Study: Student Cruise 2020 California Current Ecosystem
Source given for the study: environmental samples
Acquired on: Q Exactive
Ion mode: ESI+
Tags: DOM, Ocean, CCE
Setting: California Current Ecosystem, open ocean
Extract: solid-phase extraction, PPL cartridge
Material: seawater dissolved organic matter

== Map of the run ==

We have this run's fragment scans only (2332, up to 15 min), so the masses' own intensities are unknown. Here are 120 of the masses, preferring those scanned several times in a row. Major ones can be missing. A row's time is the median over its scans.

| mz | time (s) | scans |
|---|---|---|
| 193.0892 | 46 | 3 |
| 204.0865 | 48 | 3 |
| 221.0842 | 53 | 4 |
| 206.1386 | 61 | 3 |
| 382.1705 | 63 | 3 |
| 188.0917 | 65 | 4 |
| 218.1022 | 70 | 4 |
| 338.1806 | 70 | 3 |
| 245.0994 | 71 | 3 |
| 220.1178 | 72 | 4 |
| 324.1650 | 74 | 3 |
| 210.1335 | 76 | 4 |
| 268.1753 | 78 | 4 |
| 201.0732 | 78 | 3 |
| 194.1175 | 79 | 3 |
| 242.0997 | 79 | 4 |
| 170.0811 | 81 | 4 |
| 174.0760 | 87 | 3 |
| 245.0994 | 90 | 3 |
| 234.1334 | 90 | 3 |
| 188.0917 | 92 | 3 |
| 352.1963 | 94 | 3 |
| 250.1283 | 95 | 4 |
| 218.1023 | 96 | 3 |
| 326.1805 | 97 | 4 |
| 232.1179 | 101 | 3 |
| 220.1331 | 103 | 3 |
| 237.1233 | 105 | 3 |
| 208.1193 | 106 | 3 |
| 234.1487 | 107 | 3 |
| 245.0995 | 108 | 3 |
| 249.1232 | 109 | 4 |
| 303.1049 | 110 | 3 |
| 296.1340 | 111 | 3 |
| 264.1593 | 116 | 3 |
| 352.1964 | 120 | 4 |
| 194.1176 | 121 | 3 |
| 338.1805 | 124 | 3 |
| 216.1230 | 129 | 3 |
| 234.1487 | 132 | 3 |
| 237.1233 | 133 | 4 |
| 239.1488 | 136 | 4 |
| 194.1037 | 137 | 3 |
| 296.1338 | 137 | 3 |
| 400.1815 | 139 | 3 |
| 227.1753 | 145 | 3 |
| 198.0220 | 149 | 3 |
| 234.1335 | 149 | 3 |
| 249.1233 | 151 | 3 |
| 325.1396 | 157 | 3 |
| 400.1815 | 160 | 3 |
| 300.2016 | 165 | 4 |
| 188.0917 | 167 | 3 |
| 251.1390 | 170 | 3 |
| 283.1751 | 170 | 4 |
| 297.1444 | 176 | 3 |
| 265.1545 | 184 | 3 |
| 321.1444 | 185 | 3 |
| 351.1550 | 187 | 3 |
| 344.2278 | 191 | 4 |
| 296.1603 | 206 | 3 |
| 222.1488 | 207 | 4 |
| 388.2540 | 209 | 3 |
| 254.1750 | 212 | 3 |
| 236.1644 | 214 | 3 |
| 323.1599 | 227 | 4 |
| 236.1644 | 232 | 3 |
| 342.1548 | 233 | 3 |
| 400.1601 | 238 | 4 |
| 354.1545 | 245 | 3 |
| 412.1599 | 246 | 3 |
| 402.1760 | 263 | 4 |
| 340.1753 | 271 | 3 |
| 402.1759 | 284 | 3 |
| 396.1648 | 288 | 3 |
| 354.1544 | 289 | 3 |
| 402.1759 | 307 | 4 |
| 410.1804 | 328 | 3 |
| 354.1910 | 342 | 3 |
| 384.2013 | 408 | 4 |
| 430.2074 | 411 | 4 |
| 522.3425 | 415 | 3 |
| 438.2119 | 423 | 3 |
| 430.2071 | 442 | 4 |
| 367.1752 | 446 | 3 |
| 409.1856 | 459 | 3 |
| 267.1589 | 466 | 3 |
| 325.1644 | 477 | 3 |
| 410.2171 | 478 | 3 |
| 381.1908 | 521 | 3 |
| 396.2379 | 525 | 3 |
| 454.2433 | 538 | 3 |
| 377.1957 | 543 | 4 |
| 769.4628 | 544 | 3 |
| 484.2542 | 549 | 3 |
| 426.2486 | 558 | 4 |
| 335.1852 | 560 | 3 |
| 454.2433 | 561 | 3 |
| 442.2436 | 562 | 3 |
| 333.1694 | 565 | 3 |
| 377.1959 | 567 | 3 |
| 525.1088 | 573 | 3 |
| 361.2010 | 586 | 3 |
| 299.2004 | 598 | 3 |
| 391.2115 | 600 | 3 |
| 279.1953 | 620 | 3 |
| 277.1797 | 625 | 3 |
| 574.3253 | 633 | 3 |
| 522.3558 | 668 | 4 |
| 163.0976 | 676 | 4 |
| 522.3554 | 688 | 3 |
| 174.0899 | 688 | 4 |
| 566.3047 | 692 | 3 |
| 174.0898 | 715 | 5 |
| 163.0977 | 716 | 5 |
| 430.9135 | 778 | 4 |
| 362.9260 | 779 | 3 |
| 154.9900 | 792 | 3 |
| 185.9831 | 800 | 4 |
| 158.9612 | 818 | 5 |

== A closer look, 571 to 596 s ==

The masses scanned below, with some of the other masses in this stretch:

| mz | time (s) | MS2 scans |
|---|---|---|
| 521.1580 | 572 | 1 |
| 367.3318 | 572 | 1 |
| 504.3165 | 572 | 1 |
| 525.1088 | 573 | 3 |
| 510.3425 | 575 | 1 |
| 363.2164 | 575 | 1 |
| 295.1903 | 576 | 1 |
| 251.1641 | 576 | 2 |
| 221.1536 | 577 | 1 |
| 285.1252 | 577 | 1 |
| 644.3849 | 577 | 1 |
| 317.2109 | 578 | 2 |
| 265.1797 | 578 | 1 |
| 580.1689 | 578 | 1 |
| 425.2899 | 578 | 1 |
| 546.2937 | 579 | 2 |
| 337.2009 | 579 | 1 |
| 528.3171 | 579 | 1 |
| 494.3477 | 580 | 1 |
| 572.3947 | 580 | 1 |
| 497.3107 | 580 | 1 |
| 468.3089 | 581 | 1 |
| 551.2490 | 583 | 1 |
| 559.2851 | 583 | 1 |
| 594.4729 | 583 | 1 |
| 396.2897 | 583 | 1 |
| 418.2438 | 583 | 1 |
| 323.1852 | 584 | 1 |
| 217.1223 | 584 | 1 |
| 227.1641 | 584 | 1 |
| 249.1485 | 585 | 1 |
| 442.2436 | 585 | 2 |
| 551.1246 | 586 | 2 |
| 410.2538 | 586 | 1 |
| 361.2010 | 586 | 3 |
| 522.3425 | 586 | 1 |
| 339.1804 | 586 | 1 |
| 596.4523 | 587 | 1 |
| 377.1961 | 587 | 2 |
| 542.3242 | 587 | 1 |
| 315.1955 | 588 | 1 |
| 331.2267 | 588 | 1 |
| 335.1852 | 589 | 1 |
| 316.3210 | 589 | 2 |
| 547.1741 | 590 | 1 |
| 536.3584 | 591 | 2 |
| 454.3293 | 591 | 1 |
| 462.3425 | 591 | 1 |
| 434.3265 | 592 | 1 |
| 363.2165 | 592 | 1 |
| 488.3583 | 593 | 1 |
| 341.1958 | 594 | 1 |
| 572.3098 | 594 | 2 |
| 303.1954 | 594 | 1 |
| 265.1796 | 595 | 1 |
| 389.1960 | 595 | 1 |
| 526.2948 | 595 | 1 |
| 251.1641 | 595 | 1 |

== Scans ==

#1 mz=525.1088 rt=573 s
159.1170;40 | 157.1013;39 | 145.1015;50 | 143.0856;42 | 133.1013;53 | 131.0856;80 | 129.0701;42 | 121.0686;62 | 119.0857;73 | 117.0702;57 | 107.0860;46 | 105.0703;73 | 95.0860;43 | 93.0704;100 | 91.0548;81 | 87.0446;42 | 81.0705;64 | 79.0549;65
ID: By mass alone: 159.1170 C12H15+, 157.1013 C12H13+, 145.1015 C11H13+, 143.0856 C11H11+, 133.1013 C10H13+, 131.0856 C10H11+, 129.0701 C10H9+, 119.0857 C9H11+, 117.0702 C9H9+, 107.0860 C8H11+, 105.0703 C8H9+, 95.0860 C7H11+, 93.0704 C7H9+, 91.0548 C7H7+, 87.0446 C4H7O2+, 81.0705 C6H9+, 79.0549 C6H7+. Commonly read as 91.0548 (benzyl or tropylium), though other structures fit. No confident formula. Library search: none.

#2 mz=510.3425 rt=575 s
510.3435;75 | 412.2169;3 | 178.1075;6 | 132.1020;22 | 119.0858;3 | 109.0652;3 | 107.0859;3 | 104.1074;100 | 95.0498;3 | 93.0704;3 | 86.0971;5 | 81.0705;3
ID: Likely LDGCC 18:4, CCC=CCC=CCC=CCC=CCCCCC(=O)OCC(O)COC(OCC[N+](C)(C)C)C(=O)[O-] or a close isomer (C28H47NO7, [M+H]+).
Peaks:
m/z 86.0971 C5H12N+
m/z 104.1074 C5H14NO+
m/z 132.1020 C6H14NO2+
m/z 178.1075 C7H16NO4+
m/z 510.3435 C28H48NO7+ (precursor)

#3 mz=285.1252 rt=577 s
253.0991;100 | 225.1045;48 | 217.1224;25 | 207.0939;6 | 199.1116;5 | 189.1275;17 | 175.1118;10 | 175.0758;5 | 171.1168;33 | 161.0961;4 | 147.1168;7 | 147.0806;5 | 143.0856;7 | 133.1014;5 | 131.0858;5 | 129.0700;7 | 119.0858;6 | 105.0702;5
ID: Best ion formula, uncertain: C15H22ClO3+.
Peaks:
m/z 105.0702 C8H9+
m/z 119.0858 C9H11+
m/z 129.0700 C10H9+
m/z 131.0858 C10H11+
m/z 133.1014 C10H13+
m/z 143.0856 C11H11+
m/z 147.0806 C10H11O+
m/z 147.1168 C11H15+
m/z 161.0961 C11H13O+
m/z 171.1168 C13H15+
m/z 175.1118 C12H15O+
m/z 189.1275 C13H17O+ loss of C2H5ClO2
m/z 199.1116 C14H15O+
m/z 207.0939 C13H16Cl+ loss of C2H6O3
m/z 217.1224 C14H17O2+
m/z 225.1045 C13H18ClO+ loss of C2H4O2
m/z 253.0991 C14H18ClO2+ loss of CH4O

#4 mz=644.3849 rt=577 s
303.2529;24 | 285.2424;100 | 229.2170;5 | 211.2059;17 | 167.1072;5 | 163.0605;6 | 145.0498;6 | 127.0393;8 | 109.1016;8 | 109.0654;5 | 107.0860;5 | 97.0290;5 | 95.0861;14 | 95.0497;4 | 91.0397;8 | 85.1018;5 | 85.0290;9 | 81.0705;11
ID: Best ion formula, uncertain: C29H58NO14+.
Peaks:
m/z 81.0705 C6H9+
m/z 85.0290 C4H5O2+
m/z 85.1018 C6H13+
m/z 91.0397 C3H7O3+
m/z 95.0497 C6H7O+
m/z 95.0861 C7H11+
m/z 97.0290 C5H5O2+
m/z 107.0860 C8H11+
m/z 109.0654 C7H9O+
m/z 109.1016 C8H13+
m/z 127.0393 C6H7O3+
m/z 145.0498 C6H9O4+
m/z 163.0605 C6H11O5+
m/z 167.1072 C10H15O2+
m/z 211.2059 C14H27O+
m/z 229.2170 C14H29O2+
m/z 285.2424 C17H33O3+
m/z 303.2529 C17H35O4+

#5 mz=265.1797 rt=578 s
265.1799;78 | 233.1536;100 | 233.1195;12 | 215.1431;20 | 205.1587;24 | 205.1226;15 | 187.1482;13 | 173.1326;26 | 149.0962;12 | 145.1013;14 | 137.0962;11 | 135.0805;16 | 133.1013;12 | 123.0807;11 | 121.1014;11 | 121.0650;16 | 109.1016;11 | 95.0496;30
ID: Likely formula C16H24O3 ([M+H]+, ion C16H25O3+).
Peaks:
m/z 95.0496 C6H7O+
m/z 109.1016 C8H13+
m/z 121.0650 C8H9O+
m/z 121.1014 C9H13+
m/z 123.0807 C8H11O+
m/z 133.1013 C10H13+
m/z 135.0805 C9H11O+
m/z 137.0962 C9H13O+
m/z 145.1013 C11H13+
m/z 149.0962 C10H13O+
m/z 173.1326 C13H17+ loss of C3H8O3
m/z 187.1482 C14H19+ loss of C2H6O3
m/z 205.1226 C13H17O2+ loss of C3H8O
m/z 205.1587 C14H21O+ loss of C2H4O2
m/z 215.1431 C15H19O+
m/z 233.1536 C15H21O2+ loss of CH4O
m/z 265.1799 C16H25O3+ (precursor)

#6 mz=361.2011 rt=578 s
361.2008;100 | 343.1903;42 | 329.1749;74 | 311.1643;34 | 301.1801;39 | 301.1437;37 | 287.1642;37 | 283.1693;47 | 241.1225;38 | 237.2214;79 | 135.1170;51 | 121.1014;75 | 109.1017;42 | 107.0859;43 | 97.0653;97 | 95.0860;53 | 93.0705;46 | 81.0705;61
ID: Composition C21H29O5+; not identified further.
Peaks:
m/z 81.0705 C6H9+
m/z 93.0705 C7H9+
m/z 95.0860 C7H11+
m/z 97.0653 C6H9O+
m/z 107.0859 C8H11+
m/z 109.1017 C8H13+
m/z 121.1014 C9H13+
m/z 135.1170 C10H15+
m/z 241.1225 C16H17O2+
m/z 283.1693 C19H23O2+ loss of C2H6O3
m/z 287.1642 C18H23O3+ loss of C3H6O2
m/z 301.1437 C18H21O4+ loss of C3H8O
m/z 301.1801 C19H25O3+ loss of C2H4O2
m/z 311.1643 C20H23O3+
m/z 329.1749 C20H25O4+ loss of CH4O
m/z 343.1903 C21H27O4+ loss of H2O
m/z 361.2008 C21H29O5+ (precursor)

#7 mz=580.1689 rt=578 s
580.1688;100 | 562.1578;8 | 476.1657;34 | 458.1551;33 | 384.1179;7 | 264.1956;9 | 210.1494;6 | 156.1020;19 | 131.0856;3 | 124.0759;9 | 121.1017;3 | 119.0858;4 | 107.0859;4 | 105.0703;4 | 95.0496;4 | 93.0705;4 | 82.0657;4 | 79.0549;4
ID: By mass alone: 131.0856 C10H11+, 124.0759 C7H10NO+, 121.1017 C9H13+, 119.0858 C9H11+, 107.0859 C8H11+, 105.0703 C8H9+, 95.0496 C6H7O+, 93.0705 C7H9+, 82.0657 C5H8N+, 79.0549 C6H7+. No confident formula. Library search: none.

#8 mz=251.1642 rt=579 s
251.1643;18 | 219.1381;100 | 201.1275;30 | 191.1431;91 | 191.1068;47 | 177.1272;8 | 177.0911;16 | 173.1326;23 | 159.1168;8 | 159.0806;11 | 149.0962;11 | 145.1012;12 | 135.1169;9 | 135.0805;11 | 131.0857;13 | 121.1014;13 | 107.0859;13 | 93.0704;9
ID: Likely formula C15H22O3 ([M+H]+, ion C15H23O3+).
Peaks:
m/z 93.0704 C7H9+
m/z 107.0859 C8H11+
m/z 121.1014 C9H13+
m/z 131.0857 C10H11+
m/z 135.0805 C9H11O+
m/z 135.1169 C10H15+
m/z 145.1012 C11H13+
m/z 149.0962 C10H13O+
m/z 159.1168 C12H15+ loss of C3H8O3
m/z 173.1326 C13H17+ loss of C2H6O3
m/z 177.0911 C11H13O2+ loss of C4H10O
m/z 177.1272 C12H17O+ loss of C3H6O2
m/z 191.1068 C12H15O2+ loss of C3H8O
m/z 191.1431 C13H19O+ loss of C2H4O2
m/z 201.1275 C14H17O+
m/z 219.1381 C14H19O2+ loss of CH4O
m/z 251.1643 C15H23O3+ (precursor)

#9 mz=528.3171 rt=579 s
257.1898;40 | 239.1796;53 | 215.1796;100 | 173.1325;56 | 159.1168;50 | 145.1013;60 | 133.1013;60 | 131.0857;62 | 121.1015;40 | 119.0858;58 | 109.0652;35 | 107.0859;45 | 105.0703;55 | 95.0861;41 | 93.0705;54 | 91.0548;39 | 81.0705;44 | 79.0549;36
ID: Best ion formula, uncertain: C27H46NO9+.
Peaks:
m/z 79.0549 C6H7+
m/z 81.0705 C6H9+
m/z 91.0548 C7H7+
m/z 93.0705 C7H9+
m/z 95.0861 C7H11+
m/z 105.0703 C8H9+
m/z 107.0859 C8H11+
m/z 109.0652 C7H9O+
m/z 119.0858 C9H11+
m/z 121.1015 C9H13+
m/z 131.0857 C10H11+
m/z 133.1013 C10H13+
m/z 145.1013 C11H13+
m/z 159.1168 C12H15+
m/z 173.1325 C13H17+
m/z 215.1796 C16H23+
m/z 239.1796 C18H23+
m/z 257.1898 C18H25O+

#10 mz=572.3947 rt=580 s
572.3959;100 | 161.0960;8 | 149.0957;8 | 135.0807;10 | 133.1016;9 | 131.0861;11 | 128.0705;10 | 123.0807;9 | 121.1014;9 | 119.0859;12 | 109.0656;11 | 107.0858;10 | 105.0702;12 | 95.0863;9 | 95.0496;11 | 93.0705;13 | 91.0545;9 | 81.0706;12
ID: Best ion formula, uncertain: C34H54NO6+.
Peaks:
m/z 81.0706 C6H9+
m/z 91.0545 C7H7+
m/z 93.0705 C7H9+
m/z 95.0496 C6H7O+
m/z 95.0863 C7H11+
m/z 105.0702 C8H9+
m/z 107.0858 C8H11+
m/z 109.0656 C7H9O+
m/z 119.0859 C9H11+
m/z 121.1014 C9H13+
m/z 123.0807 C8H11O+
m/z 128.0705 C6H10NO2+
m/z 131.0861 C10H11+
m/z 133.1016 C10H13+
m/z 135.0807 C9H11O+
m/z 149.0957 C10H13O+
m/z 161.0960 C11H13O+
m/z 572.3959 C34H54NO6+ (precursor)

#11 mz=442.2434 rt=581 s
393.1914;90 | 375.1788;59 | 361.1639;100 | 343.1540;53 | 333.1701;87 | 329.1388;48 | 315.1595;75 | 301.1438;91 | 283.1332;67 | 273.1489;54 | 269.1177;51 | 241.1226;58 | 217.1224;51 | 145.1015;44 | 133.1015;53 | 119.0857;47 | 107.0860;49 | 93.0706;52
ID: Composition C22H36NO8+; not identified further.
Peaks:
m/z 93.0706 C7H9+
m/z 107.0860 C8H11+
m/z 119.0857 C9H11+
m/z 133.1015 C10H13+
m/z 145.1015 C11H13+
m/z 217.1224 C14H17O2+
m/z 241.1226 C16H17O2+
m/z 315.1595 C19H23O4+
m/z 329.1388 C19H21O5+
m/z 333.1701 C19H25O5+
m/z 343.1540 C20H23O5+
m/z 393.1914 C21H29O7+

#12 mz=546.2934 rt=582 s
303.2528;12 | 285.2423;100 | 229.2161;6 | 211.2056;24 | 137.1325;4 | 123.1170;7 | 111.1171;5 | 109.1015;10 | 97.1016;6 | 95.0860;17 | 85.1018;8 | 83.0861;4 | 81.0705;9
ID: Tentatively the lipid SQMG 14:0 (C23H44O11S, [M+NH4]+).
Peaks:
m/z 81.0705 C6H9+
m/z 85.1018 C6H13+
m/z 95.0860 C7H11+
m/z 97.1016 C7H13+
m/z 109.1015 C8H13+
m/z 111.1171 C8H15+
m/z 123.1170 C9H15+
m/z 211.2056 C14H27O+
m/z 229.2161 C14H29O2+
m/z 285.2423 C17H33O3+
m/z 303.2528 C17H35O4+

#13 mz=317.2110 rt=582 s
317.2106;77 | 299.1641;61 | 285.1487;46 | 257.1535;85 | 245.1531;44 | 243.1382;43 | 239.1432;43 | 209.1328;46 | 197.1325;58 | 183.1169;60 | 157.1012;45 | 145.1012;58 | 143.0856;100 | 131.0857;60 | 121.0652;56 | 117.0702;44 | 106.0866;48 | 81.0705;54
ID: Composition C20H29O3+; not identified further.
Peaks:
m/z 81.0705 C6H9+
m/z 117.0702 C9H9+
m/z 121.0652 C8H9O+
m/z 131.0857 C10H11+
m/z 143.0856 C11H11+
m/z 145.1012 C11H13+
m/z 157.1012 C12H13+
m/z 183.1169 C14H15+
m/z 197.1325 C15H17+
m/z 239.1432 C17H19O+
m/z 243.1382 C16H19O2+ loss of C4H10O
m/z 257.1535 C17H21O2+ loss of C3H8O
m/z 317.2106 C20H29O3+ (precursor)

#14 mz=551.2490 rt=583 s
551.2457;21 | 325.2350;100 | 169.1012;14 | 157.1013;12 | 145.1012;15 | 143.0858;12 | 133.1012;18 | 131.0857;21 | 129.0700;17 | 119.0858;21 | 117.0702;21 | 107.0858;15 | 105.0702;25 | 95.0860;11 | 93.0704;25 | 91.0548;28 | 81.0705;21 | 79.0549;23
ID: Comes out with scan 12, and the two masses fit one molecule, C23H44O11S, as [M+NH4]+ there and [M+Na]+ here. Tentatively the lipid SQMG 14:0 (C23H44O11S, [M+Na]+).
Peaks:
m/z 79.0549 C6H7+
m/z 81.0705 C6H9+
m/z 91.0548 C7H7+
m/z 93.0704 C7H9+
m/z 95.0860 C7H11+
m/z 105.0702 C8H9+
m/z 107.0858 C8H11+
m/z 117.0702 C9H9+
m/z 119.0858 C9H11+
m/z 129.0700 C10H9+
m/z 131.0857 C10H11+
m/z 133.1012 C10H13+
m/z 143.0858 C11H11+
m/z 145.1012 C11H13+
m/z 157.1013 C12H13+
m/z 169.1012 C13H13+
m/z 325.2350 C17H34NaO4+
m/z 551.2457 C23H44NaO11S+ (precursor)

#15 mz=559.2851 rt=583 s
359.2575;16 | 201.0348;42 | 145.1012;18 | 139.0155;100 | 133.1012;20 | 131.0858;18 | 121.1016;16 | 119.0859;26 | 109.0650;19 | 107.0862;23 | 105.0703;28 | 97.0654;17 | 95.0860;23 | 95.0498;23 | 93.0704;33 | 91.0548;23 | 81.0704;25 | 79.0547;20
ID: Best ion formula, uncertain: C28H48O7PS+.
Peaks:
m/z 79.0547 C6H7+
m/z 81.0704 C6H9+
m/z 91.0548 C7H7+
m/z 93.0704 C7H9+
m/z 95.0498 C6H7O+
m/z 95.0860 C7H11+
m/z 97.0654 C6H9O+
m/z 105.0703 C8H9+
m/z 107.0862 C8H11+
m/z 109.0650 C7H9O+
m/z 119.0859 C9H11+
m/z 121.1016 C9H13+
m/z 131.0858 C10H11+
m/z 133.1012 C10H13+
m/z 139.0155 C3H8O4P+
m/z 145.1012 C11H13+

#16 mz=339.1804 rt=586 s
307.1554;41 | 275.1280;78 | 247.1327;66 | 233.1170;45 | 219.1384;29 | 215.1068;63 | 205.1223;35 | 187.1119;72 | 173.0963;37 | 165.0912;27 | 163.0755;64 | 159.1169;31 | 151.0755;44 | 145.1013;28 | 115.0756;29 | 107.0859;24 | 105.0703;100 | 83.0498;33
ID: Likely formula C18H26O6 ([M+H]+, ion C18H27O6+).
Peaks:
m/z 83.0498 C5H7O+
m/z 105.0703 C8H9+
m/z 107.0859 C8H11+
m/z 115.0756 C6H11O2+
m/z 145.1013 C11H13+
m/z 151.0755 C9H11O2+
m/z 159.1169 C12H15+
m/z 163.0755 C10H11O2+
m/z 165.0912 C10H13O2+
m/z 173.0963 C12H13O+
m/z 187.1119 C13H15O+
m/z 205.1223 C13H17O2+
m/z 219.1384 C14H19O2+
m/z 233.1170 C14H17O3+
m/z 247.1327 C15H19O3+ loss of C3H8O3
m/z 275.1280 C16H19O4+
m/z 307.1554 C17H23O5+ loss of CH4O

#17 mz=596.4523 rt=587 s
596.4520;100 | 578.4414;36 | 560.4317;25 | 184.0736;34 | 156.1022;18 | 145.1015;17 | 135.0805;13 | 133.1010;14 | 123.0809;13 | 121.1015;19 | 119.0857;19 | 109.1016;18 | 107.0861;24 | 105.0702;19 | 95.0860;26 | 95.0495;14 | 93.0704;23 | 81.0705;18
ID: Losses from the precursor: 2 H2O to 560.4317. By mass alone: 156.1022 C8H14NO2+, 145.1015 C11H13+, 135.0805 C9H11O+, 133.1010 C10H13+, 123.0809 C8H11O+, 121.1015 C9H13+, 119.0857 C9H11+, 109.1016 C8H13+, 107.0861 C8H11+, 105.0702 C8H9+, 95.0860 C7H11+, 95.0495 C6H7O+, 93.0704 C7H9+, 81.0705 C6H9+. No confident formula. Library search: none.

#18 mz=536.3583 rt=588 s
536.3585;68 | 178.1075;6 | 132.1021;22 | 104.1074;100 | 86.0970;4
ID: Best ion formula, uncertain: C30H50NO7+. A better scan would help confirm this.
Peaks:
m/z 86.0970 C5H12N+
m/z 104.1074 C5H14NO+
m/z 132.1021 C6H14NO2+
m/z 178.1075 C7H16NO4+
m/z 536.3585 C30H50NO7+ (precursor)

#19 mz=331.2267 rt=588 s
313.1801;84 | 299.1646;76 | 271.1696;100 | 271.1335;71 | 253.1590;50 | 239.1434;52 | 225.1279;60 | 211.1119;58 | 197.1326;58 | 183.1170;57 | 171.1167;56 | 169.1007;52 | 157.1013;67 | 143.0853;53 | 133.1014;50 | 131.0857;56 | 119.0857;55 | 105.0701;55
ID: Likely formula C21H30O3 ([M+H]+, ion C21H31O3+).
Peaks:
m/z 105.0701 C8H9+
m/z 119.0857 C9H11+
m/z 131.0857 C10H11+
m/z 133.1014 C10H13+
m/z 143.0853 C11H11+
m/z 157.1013 C12H13+
m/z 169.1007 C13H13+
m/z 171.1167 C13H15+
m/z 183.1170 C14H15+
m/z 197.1326 C15H17+
m/z 253.1590 C18H21O+
m/z 271.1696 C18H23O2+ loss of C3H8O

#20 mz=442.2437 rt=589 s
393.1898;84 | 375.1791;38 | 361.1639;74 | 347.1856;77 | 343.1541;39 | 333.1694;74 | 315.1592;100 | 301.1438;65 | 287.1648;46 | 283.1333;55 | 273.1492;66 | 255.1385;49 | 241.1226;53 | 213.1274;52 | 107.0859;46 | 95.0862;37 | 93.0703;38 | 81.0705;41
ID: Likely formula C22H32O8 ([M+NH4]+, ion C22H36NO8+).
Peaks:
m/z 81.0705 C6H9+
m/z 93.0703 C7H9+
m/z 95.0862 C7H11+
m/z 107.0859 C8H11+
m/z 213.1274 C15H17O+
m/z 241.1226 C16H17O2+
m/z 315.1592 C19H23O4+
m/z 333.1694 C19H25O5+
m/z 343.1541 C20H23O5+
m/z 347.1856 C20H27O5+

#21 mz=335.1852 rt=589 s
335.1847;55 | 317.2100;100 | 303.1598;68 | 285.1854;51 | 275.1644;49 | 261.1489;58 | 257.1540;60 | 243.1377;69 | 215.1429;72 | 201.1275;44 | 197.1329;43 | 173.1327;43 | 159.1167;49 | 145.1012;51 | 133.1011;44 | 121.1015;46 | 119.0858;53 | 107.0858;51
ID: Composition C19H27O5+; not identified further.
Peaks:
m/z 107.0858 C8H11+
m/z 119.0858 C9H11+
m/z 121.1015 C9H13+
m/z 133.1011 C10H13+
m/z 145.1012 C11H13+
m/z 159.1167 C12H15+
m/z 173.1327 C13H17+
m/z 197.1329 C15H17+
m/z 201.1275 C14H17O+
m/z 215.1429 C15H19O+
m/z 257.1540 C17H21O2+ loss of C2H6O3
m/z 261.1489 C16H21O3+ loss of C3H6O2
m/z 275.1644 C17H23O3+ loss of C2H4O2
m/z 303.1598 C18H23O4+ loss of CH4O
m/z 335.1847 C19H27O5+ (precursor)

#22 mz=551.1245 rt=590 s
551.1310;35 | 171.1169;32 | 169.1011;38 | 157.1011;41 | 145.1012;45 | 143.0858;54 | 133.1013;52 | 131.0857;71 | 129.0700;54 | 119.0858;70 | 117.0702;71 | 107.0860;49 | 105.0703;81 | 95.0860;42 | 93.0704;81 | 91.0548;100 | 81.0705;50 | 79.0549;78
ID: Candidate ion formulas, none certain: C21H27O17+, score 0.89. If C21H27O17+: assigned ions: 171.1169 C13H15+, 169.1011 C13H13+, 157.1011 C12H13+, 145.1012 C11H13+, 143.0858 C11H11+, 133.1013 C10H13+, 131.0857 C10H11+, 129.0700 C10H9+, 119.0858 C9H11+, 117.0702 C9H9+, 107.0860 C8H11+, 105.0703 C8H9+, 95.0860 C7H11+, 93.0704 C7H9+, 91.0548 C7H7+, 81.0705 C6H9+, 79.0549 C6H7+. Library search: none.

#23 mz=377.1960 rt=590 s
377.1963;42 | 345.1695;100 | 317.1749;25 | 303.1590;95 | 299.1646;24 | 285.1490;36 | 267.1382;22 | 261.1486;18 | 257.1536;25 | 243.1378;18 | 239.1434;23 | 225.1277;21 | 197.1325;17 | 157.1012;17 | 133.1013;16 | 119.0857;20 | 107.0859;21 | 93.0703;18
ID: Likely formula C21H28O6 ([M+H]+, ion C21H29O6+).
Peaks:
m/z 93.0703 C7H9+
m/z 107.0859 C8H11+
m/z 119.0857 C9H11+
m/z 133.1013 C10H13+
m/z 157.1012 C12H13+
m/z 197.1325 C15H17+
m/z 225.1277 C16H17O+
m/z 239.1434 C17H19O+
m/z 243.1378 C16H19O2+
m/z 257.1536 C17H21O2+
m/z 261.1486 C16H21O3+
m/z 267.1382 C18H19O2+
m/z 285.1490 C18H21O3+ loss of C3H8O3
m/z 299.1646 C19H23O3+ loss of C2H6O3
m/z 303.1590 C18H23O4+ loss of C3H6O2
m/z 317.1749 C19H25O4+ loss of C2H4O2
m/z 345.1695 C20H25O5+ loss of CH4O
m/z 377.1963 C21H29O6+ (precursor)

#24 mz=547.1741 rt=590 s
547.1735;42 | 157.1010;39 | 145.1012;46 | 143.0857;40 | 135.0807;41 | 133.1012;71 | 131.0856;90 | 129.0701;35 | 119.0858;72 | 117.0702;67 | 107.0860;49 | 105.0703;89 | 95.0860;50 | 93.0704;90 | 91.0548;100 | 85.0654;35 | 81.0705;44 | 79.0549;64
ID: Candidate ion formulas, none certain: C34H27O7+, score 0.51. The first would be C34H26O7 as [M+H]+. If C34H27O7+: assigned product ions: 157.1010 C12H13+, 145.1012 C11H13+, 143.0857 C11H11+, 135.0807 C9H11O+, 133.1012 C10H13+, 131.0856 C10H11+, 129.0701 C10H9+, 119.0858 C9H11+, 117.0702 C9H9+, 107.0860 C8H11+, 105.0703 C8H9+, 95.0860 C7H11+, 93.0704 C7H9+, 91.0548 C7H7+, 85.0654 C5H9O+, 81.0705 C6H9+, 79.0549 C6H7+. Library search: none. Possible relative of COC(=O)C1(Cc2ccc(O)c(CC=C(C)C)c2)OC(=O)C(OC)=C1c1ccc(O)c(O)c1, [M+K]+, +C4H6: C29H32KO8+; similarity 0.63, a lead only.

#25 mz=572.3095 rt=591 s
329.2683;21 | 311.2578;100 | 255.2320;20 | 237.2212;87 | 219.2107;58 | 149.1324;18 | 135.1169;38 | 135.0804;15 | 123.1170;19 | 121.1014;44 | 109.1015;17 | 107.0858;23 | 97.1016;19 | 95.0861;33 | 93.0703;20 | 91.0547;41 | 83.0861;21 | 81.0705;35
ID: Probably SQMG 16:1, C25H46O11S, as [M+NH4]+.
Peaks:
m/z 81.0705 C6H9+
m/z 83.0861 C6H11+
m/z 91.0547 C7H7+
m/z 93.0703 C7H9+
m/z 95.0861 C7H11+
m/z 97.1016 C7H13+
m/z 107.0858 C8H11+
m/z 109.1015 C8H13+
m/z 121.1014 C9H13+
m/z 123.1170 C9H15+
m/z 135.0804 C9H11O+
m/z 135.1169 C10H15+
m/z 149.1324 C11H17+
m/z 219.2107 C16H27+
m/z 237.2212 C16H29O+
m/z 255.2320 C16H31O2+
m/z 311.2578 C19H35O3+

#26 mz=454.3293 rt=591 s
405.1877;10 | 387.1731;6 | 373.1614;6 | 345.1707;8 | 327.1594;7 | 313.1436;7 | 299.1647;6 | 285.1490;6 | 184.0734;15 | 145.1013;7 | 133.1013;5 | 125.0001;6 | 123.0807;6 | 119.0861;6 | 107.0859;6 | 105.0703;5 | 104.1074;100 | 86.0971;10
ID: Tentatively the lipid LPC O-14:0 (C22H48NO6P, [M+H]+).
Peaks:
m/z 86.0971 C5H12N+
m/z 104.1074 C5H14NO+
m/z 105.0703 C8H9+
m/z 107.0859 C8H11+
m/z 119.0861 C9H11+
m/z 123.0807 C8H11O+
m/z 125.0001 C2H6O4P+
m/z 133.1013 C10H13+
m/z 145.1013 C11H13+
m/z 184.0734 C5H15NO4P+

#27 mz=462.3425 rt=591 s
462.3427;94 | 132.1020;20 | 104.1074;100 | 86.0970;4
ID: [M+H]+ of C24H47NO7; a weak lead is LDGCC 14:0, CCCCCCCCCCCCCC(=O)OCC(O)COC(OCC[N+](C)(C)C)C(=O)[O-] or something close to it.
Peaks:
m/z 104.1074 C5H14NO+
m/z 132.1020 C6H14NO2+
m/z 462.3427 C24H48NO7+ (precursor)

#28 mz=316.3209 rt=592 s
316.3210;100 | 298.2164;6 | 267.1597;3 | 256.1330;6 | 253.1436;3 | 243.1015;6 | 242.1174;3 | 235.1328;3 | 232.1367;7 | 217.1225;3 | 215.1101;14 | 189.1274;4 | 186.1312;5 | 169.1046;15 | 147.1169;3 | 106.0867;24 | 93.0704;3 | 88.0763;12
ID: Best ion formula, uncertain: C19H42NO2+.

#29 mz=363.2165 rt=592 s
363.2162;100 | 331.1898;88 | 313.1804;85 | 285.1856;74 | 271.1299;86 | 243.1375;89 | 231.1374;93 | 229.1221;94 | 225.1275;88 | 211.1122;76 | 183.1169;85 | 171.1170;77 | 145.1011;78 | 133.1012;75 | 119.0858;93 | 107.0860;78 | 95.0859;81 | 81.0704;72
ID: Composition C21H31O5+; not identified further.
Peaks:
m/z 81.0704 C6H9+
m/z 95.0859 C7H11+
m/z 107.0860 C8H11+
m/z 119.0858 C9H11+
m/z 133.1012 C10H13+
m/z 145.1011 C11H13+
m/z 171.1170 C13H15+
m/z 183.1169 C14H15+
m/z 229.1221 C15H17O2+
m/z 285.1856 C19H25O2+ loss of C2H6O3
m/z 313.1804 C20H25O3+
m/z 363.2162 C21H31O5+ (precursor)

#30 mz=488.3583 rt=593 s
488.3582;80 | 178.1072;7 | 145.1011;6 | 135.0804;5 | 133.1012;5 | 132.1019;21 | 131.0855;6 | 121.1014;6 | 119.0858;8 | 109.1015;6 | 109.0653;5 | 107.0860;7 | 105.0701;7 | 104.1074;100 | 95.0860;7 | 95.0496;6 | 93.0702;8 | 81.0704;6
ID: Candidate ion formulas, none certain: C26H50NO7+, score 0.80. If C26H50NO7+: assigned product ions: 178.1072 C7H16NO4+, 145.1011 C11H13+, 135.0804 C9H11O+, 133.1012 C10H13+, 132.1019 C6H14NO2+, 131.0855 C10H11+, 121.1014 C9H13+, 119.0858 C9H11+, 109.1015 C8H13+, 109.0653 C7H9O+, 107.0860 C8H11+, 105.0701 C8H9+, 104.1074 C5H14NO+, 95.0860 C7H11+, 95.0496 C6H7O+, 93.0702 C7H9+, 81.0704 C6H9+. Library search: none.

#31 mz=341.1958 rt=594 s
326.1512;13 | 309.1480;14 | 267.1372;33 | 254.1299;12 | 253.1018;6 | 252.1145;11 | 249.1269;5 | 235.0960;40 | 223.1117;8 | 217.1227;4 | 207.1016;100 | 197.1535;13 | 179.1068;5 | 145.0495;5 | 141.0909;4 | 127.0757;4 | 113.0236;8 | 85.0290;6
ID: Likely formula C18H28O6 ([M+H]+, ion C18H29O6+). A better scan would help confirm this.
Peaks:
m/z 85.0290 C4H5O2+
m/z 113.0236 C5H5O3+
m/z 141.0909 C8H13O2+
m/z 145.0495 C6H9O4+
m/z 179.1068 C11H15O2+
m/z 197.1535 C12H21O2+
m/z 207.1016 C12H15O3+
m/z 223.1117 C16H15O+
m/z 254.1299 C17H18O2+•

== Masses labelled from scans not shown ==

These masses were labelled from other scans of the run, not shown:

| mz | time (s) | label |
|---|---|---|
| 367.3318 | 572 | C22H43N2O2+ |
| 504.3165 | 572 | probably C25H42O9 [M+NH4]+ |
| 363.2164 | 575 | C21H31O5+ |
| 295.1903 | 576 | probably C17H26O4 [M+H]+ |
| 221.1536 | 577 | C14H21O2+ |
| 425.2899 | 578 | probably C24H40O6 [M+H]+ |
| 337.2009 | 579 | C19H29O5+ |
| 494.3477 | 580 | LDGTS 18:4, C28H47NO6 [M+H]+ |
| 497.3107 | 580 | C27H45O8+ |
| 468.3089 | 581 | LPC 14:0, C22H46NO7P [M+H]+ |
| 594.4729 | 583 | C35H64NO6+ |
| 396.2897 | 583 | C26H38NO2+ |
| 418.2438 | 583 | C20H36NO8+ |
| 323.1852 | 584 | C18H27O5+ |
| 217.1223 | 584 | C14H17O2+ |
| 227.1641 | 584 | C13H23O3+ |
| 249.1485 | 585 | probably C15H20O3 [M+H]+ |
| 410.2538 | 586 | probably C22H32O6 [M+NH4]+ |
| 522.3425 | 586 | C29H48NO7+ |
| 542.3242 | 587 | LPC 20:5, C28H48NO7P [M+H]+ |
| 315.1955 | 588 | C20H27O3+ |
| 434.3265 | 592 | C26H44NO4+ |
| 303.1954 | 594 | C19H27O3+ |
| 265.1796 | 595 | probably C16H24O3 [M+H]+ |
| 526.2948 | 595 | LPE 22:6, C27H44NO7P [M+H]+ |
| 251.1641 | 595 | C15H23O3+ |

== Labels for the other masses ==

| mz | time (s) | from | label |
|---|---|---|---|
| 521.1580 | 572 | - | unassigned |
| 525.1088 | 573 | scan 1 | unassigned |
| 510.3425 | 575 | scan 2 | likely LDGCC 18:4 or an isomer, C28H47NO7 [M+H]+ |
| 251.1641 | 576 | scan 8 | probably C15H22O3 [M+H]+ |
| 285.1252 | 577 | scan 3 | tentatively C15H22ClO3+ |
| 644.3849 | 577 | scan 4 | tentatively C29H58NO14+ |
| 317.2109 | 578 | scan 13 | C20H29O3+ |
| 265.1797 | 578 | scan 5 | probably C16H24O3 [M+H]+ |
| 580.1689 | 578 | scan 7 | unassigned |
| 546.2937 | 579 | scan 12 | tentatively SQMG 14:0, C23H44O11S [M+NH4]+ |
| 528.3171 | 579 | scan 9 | tentatively C27H46NO9+ |
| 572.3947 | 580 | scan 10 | tentatively C34H54NO6+ |
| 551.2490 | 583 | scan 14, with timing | probably [M+Na]+ of the molecule that gives 546.2937 (tentatively SQMG 14:0) |
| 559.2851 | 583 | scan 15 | tentatively C28H48O7PS+ |
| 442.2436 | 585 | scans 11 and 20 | probably C22H32O8 [M+NH4]+ |
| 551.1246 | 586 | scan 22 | unassigned |
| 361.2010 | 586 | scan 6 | C21H29O5+ |
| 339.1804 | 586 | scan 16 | probably C18H26O6 [M+H]+ |
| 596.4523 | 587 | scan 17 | unassigned |
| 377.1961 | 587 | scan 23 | probably C21H28O6 [M+H]+ |
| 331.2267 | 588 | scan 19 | probably C21H30O3 [M+H]+ |
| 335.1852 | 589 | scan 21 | C19H27O5+ |
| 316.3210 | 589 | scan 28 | tentatively C19H42NO2+ |
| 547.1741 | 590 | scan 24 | unassigned |
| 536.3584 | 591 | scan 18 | tentatively C30H50NO7+ |
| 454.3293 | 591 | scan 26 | tentatively LPC O-14:0, C22H48NO6P [M+H]+ |
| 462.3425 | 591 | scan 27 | tentatively LDGCC 14:0 or an isomer, C24H47NO7 [M+H]+ |
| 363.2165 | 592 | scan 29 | C21H31O5+ |
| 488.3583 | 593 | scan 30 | unassigned |
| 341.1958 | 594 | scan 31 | probably C18H28O6 [M+H]+ |
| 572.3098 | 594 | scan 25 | likely SQMG 16:1, C25H46O11S [M+NH4]+ |
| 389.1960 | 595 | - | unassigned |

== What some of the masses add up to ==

- At 579 s, 2 masses probably come from one molecule, tentatively SQMG 14:0 (C23H44O11S): 546.2937 [M+NH4]+ and 551.2490 [M+Na]+.